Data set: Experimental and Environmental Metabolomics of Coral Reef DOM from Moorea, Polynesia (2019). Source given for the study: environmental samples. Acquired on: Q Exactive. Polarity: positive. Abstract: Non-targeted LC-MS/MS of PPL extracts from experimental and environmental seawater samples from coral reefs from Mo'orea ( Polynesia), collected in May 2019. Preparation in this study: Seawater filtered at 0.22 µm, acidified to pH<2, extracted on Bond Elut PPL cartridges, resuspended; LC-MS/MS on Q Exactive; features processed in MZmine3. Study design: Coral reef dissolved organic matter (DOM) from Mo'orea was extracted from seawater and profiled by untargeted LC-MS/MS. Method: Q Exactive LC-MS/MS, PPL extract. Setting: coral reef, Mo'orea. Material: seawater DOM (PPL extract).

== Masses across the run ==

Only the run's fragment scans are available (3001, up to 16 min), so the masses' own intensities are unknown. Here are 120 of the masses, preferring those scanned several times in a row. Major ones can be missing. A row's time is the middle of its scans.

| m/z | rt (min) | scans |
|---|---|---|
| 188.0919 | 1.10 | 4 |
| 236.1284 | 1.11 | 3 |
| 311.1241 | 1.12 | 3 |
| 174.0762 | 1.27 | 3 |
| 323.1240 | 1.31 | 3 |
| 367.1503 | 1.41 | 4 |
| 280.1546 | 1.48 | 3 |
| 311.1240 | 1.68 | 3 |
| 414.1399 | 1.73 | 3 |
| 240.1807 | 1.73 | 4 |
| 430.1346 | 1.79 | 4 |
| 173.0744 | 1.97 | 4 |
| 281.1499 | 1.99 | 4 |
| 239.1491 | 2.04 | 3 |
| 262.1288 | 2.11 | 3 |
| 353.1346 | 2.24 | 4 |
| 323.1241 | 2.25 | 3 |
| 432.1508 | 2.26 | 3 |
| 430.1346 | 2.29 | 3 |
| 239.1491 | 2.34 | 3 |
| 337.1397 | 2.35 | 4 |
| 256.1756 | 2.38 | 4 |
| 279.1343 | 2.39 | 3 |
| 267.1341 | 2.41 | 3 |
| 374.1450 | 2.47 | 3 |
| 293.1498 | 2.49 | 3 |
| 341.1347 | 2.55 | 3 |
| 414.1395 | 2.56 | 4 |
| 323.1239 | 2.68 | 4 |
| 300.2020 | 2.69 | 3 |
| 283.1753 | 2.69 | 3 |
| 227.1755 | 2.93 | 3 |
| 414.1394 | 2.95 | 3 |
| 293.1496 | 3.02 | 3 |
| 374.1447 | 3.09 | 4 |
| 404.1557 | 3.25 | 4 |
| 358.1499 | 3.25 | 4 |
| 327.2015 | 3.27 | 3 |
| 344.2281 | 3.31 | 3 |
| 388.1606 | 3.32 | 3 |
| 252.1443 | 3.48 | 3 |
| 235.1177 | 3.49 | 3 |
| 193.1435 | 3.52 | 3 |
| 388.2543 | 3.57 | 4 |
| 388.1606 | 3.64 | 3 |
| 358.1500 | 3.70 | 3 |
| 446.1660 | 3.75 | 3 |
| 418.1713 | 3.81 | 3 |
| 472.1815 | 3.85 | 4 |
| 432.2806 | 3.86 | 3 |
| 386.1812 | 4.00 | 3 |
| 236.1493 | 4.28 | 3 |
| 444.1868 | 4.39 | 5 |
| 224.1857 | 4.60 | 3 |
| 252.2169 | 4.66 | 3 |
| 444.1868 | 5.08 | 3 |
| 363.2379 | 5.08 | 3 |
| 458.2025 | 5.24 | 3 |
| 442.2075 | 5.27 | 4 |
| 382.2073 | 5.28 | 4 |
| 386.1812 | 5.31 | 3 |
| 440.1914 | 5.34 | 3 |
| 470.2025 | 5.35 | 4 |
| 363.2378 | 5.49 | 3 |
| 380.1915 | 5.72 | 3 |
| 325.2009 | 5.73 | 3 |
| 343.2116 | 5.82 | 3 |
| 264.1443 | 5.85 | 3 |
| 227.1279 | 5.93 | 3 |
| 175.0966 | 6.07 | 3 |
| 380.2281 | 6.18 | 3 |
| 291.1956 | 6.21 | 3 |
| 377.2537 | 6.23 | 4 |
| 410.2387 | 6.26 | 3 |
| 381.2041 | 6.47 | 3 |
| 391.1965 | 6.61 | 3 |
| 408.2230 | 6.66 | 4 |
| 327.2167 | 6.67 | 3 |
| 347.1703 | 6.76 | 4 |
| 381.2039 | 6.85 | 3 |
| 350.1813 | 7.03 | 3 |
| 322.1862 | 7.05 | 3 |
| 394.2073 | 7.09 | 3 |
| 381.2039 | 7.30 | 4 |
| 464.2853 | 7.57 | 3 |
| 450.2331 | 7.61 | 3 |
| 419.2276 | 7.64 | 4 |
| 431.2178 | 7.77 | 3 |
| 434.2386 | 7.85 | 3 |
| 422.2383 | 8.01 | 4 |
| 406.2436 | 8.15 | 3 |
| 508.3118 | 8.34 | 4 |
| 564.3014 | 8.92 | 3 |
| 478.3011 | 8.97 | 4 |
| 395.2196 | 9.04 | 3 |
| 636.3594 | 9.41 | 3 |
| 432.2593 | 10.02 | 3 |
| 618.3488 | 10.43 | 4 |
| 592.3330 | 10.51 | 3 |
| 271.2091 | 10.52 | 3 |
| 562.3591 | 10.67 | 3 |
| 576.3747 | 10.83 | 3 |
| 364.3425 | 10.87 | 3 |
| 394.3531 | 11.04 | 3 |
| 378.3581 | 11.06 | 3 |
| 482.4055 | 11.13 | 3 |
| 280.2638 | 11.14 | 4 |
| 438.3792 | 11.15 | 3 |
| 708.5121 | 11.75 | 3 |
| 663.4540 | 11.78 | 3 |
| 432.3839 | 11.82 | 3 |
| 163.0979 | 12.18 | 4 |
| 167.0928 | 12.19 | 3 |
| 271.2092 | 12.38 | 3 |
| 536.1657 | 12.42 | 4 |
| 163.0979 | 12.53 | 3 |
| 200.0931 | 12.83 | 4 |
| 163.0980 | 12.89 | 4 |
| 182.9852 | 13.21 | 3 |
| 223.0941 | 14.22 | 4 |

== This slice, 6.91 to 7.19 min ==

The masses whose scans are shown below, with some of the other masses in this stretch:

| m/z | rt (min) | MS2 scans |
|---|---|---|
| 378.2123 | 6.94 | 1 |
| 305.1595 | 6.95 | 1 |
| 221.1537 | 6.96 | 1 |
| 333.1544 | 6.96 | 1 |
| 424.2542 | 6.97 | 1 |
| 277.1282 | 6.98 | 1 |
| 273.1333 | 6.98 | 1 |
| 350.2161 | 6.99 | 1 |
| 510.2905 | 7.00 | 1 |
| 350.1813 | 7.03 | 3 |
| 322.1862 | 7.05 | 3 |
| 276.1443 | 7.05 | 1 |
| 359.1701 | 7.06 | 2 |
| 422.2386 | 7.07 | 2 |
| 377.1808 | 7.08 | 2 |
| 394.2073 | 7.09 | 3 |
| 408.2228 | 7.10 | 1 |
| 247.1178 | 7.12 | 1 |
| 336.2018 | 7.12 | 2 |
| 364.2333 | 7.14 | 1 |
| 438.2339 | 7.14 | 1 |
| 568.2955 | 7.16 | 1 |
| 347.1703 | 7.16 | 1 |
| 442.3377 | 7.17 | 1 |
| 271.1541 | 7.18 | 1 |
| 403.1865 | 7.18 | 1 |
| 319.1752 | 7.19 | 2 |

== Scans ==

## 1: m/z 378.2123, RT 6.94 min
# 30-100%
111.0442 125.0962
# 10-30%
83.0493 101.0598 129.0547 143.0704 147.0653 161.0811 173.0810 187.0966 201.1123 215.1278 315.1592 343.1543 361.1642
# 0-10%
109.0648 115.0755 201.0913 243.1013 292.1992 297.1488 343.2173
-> Assigned ions: 143.0704 C7H11O3+, 125.0962 C8H13O+, 111.0442 C6H7O2+. Ion C17H32NO8+, likely [M+NH4]+ of C17H28O8; structure open. Likely class: Carboxylic acids and derivatives.

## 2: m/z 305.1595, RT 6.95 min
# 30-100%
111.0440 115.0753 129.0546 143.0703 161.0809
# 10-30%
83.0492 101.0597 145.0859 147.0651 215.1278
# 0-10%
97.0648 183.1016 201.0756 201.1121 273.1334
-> Ion C14H25O7+, likely [M+H]+ of C14H24O7; structure open.

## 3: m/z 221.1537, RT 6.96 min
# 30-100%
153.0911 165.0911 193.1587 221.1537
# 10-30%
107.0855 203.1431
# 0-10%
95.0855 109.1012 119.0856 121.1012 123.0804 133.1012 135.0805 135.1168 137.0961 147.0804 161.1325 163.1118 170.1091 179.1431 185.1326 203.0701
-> Ion formula C14H21O2+; adduct and structure open.

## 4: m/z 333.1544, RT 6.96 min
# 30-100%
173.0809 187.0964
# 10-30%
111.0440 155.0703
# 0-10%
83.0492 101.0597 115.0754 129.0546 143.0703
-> Ion C15H25O8+, likely [M+H]+ of C15H24O8; structure open.

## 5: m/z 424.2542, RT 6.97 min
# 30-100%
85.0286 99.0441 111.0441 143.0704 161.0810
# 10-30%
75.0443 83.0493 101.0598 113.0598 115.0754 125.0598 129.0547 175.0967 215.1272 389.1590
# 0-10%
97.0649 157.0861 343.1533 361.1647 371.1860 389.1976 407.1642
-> Tentative composition C19H38NO9+.

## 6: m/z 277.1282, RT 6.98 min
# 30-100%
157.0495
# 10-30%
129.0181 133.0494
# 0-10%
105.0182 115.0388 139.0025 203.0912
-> Neutral formula C12H20O7 ([M+H]+); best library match Triethyl citrate, SMILES C(C(=O)OCC)C(O)(CC(=O)OCC)C(=O)OCC.

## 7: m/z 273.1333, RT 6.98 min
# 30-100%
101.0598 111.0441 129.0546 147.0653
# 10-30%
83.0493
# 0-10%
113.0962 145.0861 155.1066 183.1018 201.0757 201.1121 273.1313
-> Ion formula C13H21O6+; adduct and structure open.

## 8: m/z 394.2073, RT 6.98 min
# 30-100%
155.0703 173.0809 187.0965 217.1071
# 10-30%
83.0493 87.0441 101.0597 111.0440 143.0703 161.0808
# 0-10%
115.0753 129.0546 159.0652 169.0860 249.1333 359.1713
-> Ion C17H32NO9+, likely [M+NH4]+ of C17H28O9; structure open.
Candidates for C17H28O9 [M+NH4]+, with the chance of each:
- COC(=O)CCCCC(=O)OCCOCCOC(=O)CCCCC(=O)O (in silico): 0.14
- something else: 0.86

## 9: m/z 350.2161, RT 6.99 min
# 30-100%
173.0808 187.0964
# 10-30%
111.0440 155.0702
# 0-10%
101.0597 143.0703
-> Ion C16H32NO7+, likely [M+NH4]+ of C16H28O7; structure open.

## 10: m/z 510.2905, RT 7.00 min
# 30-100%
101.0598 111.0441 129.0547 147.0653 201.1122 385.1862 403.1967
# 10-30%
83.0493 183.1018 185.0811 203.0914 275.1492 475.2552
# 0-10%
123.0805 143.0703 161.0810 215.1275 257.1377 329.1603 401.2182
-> Ion C23H44NO11+, likely [M+NH4]+ of C23H40O11; structure open.

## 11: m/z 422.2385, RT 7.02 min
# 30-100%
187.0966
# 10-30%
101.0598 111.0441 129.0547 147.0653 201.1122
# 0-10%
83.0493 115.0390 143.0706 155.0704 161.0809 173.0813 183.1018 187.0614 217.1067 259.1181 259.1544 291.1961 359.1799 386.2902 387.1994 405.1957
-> Ion C19H36NO9+, likely [M+NH4]+ of C19H32O9; structure open.

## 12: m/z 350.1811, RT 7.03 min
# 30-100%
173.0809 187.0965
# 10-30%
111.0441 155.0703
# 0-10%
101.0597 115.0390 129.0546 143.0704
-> Elutes with scan 4, and together they fit one molecule, C15H24O8, as [M+H]+ there and [M+NH4]+ here. That would make the ion C15H28NO8+.

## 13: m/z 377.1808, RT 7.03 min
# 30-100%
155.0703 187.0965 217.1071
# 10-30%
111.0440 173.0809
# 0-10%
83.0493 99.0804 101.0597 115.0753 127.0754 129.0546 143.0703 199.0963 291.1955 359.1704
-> Elutes with scan 8, and together they fit one molecule, C17H28O9, as [M+NH4]+ there and [M+H]+ here. So this ion is probably C17H29O9+.

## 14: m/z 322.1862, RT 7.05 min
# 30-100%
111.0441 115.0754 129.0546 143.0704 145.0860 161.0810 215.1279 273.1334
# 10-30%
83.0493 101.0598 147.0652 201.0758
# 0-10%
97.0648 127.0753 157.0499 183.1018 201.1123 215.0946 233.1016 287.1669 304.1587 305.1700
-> Ion C14H28NO7+, likely [M+NH4]+ of C14H24O7; structure open.

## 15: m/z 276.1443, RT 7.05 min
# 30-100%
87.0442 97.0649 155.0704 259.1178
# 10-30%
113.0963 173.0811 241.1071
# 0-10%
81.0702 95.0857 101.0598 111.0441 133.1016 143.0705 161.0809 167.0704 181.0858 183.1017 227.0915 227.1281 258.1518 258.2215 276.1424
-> Ion C12H22NO6+, likely [M+NH4]+ of C12H18O6; structure open.
Candidates for C12H18O6 [M+NH4]+, with the chance of each:
- 4,8,12-trimethyl-1,5,9-trioxacyclododecane-2,6,10-trione, CC1CC(=O)OC(C)CC(=O)OC(C)CC(=O)O1: 0.48
- 3,8,12-trimethyl-1,5,9-trioxacyclododecane-2,6,10-trione, CC1CC(=O)OCC(C)C(=O)OC(C)CC(=O)O1: 0.06
- 3-(3-but-3-enoyloxybutanoyloxy)butanoic acid, C=CCC(=O)OC(C)CC(=O)OC(C)CC(=O)O: 0.03
- something else: 0.43

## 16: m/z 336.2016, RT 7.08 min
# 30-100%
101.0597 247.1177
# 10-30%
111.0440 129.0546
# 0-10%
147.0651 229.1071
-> Ion C15H30NO7+, likely [M+NH4]+ of C15H26O7; structure open.
Candidates for C15H26O7 [M+NH4]+, with the chance of each:
- 5-[6-(4-hydroxybutoxy)-6-oxohexanoyl]oxypentanoic acid, O=C(O)CCCCOC(=O)CCCCC(=O)OCCCCO: 0.21
- something else: 0.79

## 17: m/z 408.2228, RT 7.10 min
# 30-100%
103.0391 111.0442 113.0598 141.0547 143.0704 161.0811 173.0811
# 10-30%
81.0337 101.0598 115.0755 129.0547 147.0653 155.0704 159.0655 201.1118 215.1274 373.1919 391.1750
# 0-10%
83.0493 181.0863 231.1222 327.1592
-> Tentative composition C18H34NO9+.

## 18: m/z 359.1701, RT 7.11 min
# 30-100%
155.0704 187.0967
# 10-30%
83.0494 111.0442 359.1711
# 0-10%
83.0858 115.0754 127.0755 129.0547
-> Comes out with scan 8, and the two masses fit one molecule, C17H28O9, as [M+NH4]+ there and [M+H-H2O]+ here. So this ion is probably C17H27O8+.

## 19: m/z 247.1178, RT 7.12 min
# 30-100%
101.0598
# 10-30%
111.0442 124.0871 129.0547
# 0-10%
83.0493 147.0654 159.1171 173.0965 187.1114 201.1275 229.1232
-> Assigned ions: 111.0442 C6H7O2+, 101.0598 C5H9O2+, 83.0493 C5H7O+. Tentative composition C11H19O6+.

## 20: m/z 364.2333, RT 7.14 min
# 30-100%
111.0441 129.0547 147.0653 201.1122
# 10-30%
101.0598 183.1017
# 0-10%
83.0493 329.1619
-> Assigned product ions: 201.1122 C10H17O4+, 183.1017 C10H15O3+, 111.0441 C6H7O2+, 101.0598 C5H9O2+, 83.0493 C5H7O+. Ion C17H34NO7+, likely [M+NH4]+ of C17H30O7; structure open.

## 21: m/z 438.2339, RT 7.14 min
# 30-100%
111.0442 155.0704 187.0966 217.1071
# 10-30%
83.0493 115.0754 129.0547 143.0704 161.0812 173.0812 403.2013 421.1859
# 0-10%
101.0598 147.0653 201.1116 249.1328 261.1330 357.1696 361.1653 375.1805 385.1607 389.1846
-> Assigned ions: 217.1071 C10H17O5+, 187.0966 C9H15O4+, 155.0704 C8H11O3+, 111.0442 C6H7O2+. Ion C19H36NO10+, likely [M+NH4]+ of C19H32O10; structure open.

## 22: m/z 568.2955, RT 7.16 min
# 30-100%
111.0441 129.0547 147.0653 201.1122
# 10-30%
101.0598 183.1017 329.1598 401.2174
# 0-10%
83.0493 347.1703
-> Ion C25H46NO13+, likely [M+NH4]+ of C25H42O13; structure open.

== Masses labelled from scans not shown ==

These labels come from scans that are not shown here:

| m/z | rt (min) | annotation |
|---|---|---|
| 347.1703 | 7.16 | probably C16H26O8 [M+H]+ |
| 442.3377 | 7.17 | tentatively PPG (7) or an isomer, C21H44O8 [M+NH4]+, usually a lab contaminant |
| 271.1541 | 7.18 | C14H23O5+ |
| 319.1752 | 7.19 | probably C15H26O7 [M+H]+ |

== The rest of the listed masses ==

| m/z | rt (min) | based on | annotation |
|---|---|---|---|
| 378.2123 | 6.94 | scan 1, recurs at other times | probably C17H28O8 [M+NH4]+ (perhaps background, or a peak's tail) |
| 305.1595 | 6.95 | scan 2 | probably C14H24O7 [M+H]+ |
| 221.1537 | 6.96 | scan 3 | C14H21O2+ |
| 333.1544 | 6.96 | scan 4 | probably C15H24O8 [M+H]+ |
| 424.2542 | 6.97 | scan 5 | tentatively C19H38NO9+ |
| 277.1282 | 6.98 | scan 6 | putatively Triethyl citrate, C12H20O7 [M+H]+, usually a lab contaminant |
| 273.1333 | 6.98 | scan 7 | C13H21O6+ |
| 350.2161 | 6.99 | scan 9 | probably C16H28O7 [M+NH4]+ |
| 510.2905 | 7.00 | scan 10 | probably C23H40O11 [M+NH4]+ |
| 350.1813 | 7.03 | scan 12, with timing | probably [M+NH4]+ of the molecule that gives 333.1544 (C15H24O8) |
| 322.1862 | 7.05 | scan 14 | probably C14H24O7 [M+NH4]+ |
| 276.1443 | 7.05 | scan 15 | probably C12H18O6 [M+NH4]+ |
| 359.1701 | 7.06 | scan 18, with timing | probably [M+H-H2O]+ of the molecule that gives 394.2073 (C17H28O9) |
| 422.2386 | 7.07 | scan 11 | probably C19H32O9 [M+NH4]+ |
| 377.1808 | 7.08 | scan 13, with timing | probably [M+H]+ of the molecule that gives 394.2073 (C17H28O9) |
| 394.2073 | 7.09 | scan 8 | probably C17H28O9 [M+NH4]+ |
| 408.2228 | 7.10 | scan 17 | tentatively C18H34NO9+ |
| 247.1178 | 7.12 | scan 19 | tentatively C11H19O6+ |
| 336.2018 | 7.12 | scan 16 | probably C15H26O7 [M+NH4]+ |
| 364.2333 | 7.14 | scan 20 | probably C17H30O7 [M+NH4]+ |
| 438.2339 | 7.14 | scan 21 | probably C19H32O10 [M+NH4]+ |
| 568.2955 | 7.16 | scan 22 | probably C25H42O13 [M+NH4]+ |
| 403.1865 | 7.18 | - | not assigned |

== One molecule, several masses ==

- At 6.96 min, 2 masses probably come from one molecule, C15H24O8: 333.1544 [M+H]+ and 350.1813 [M+NH4]+.
- At 7.09 min, 3 masses probably come from one molecule, C17H28O9: 394.2073 [M+NH4]+, 377.1808 [M+H]+ and 359.1701 [M+H-H2O]+.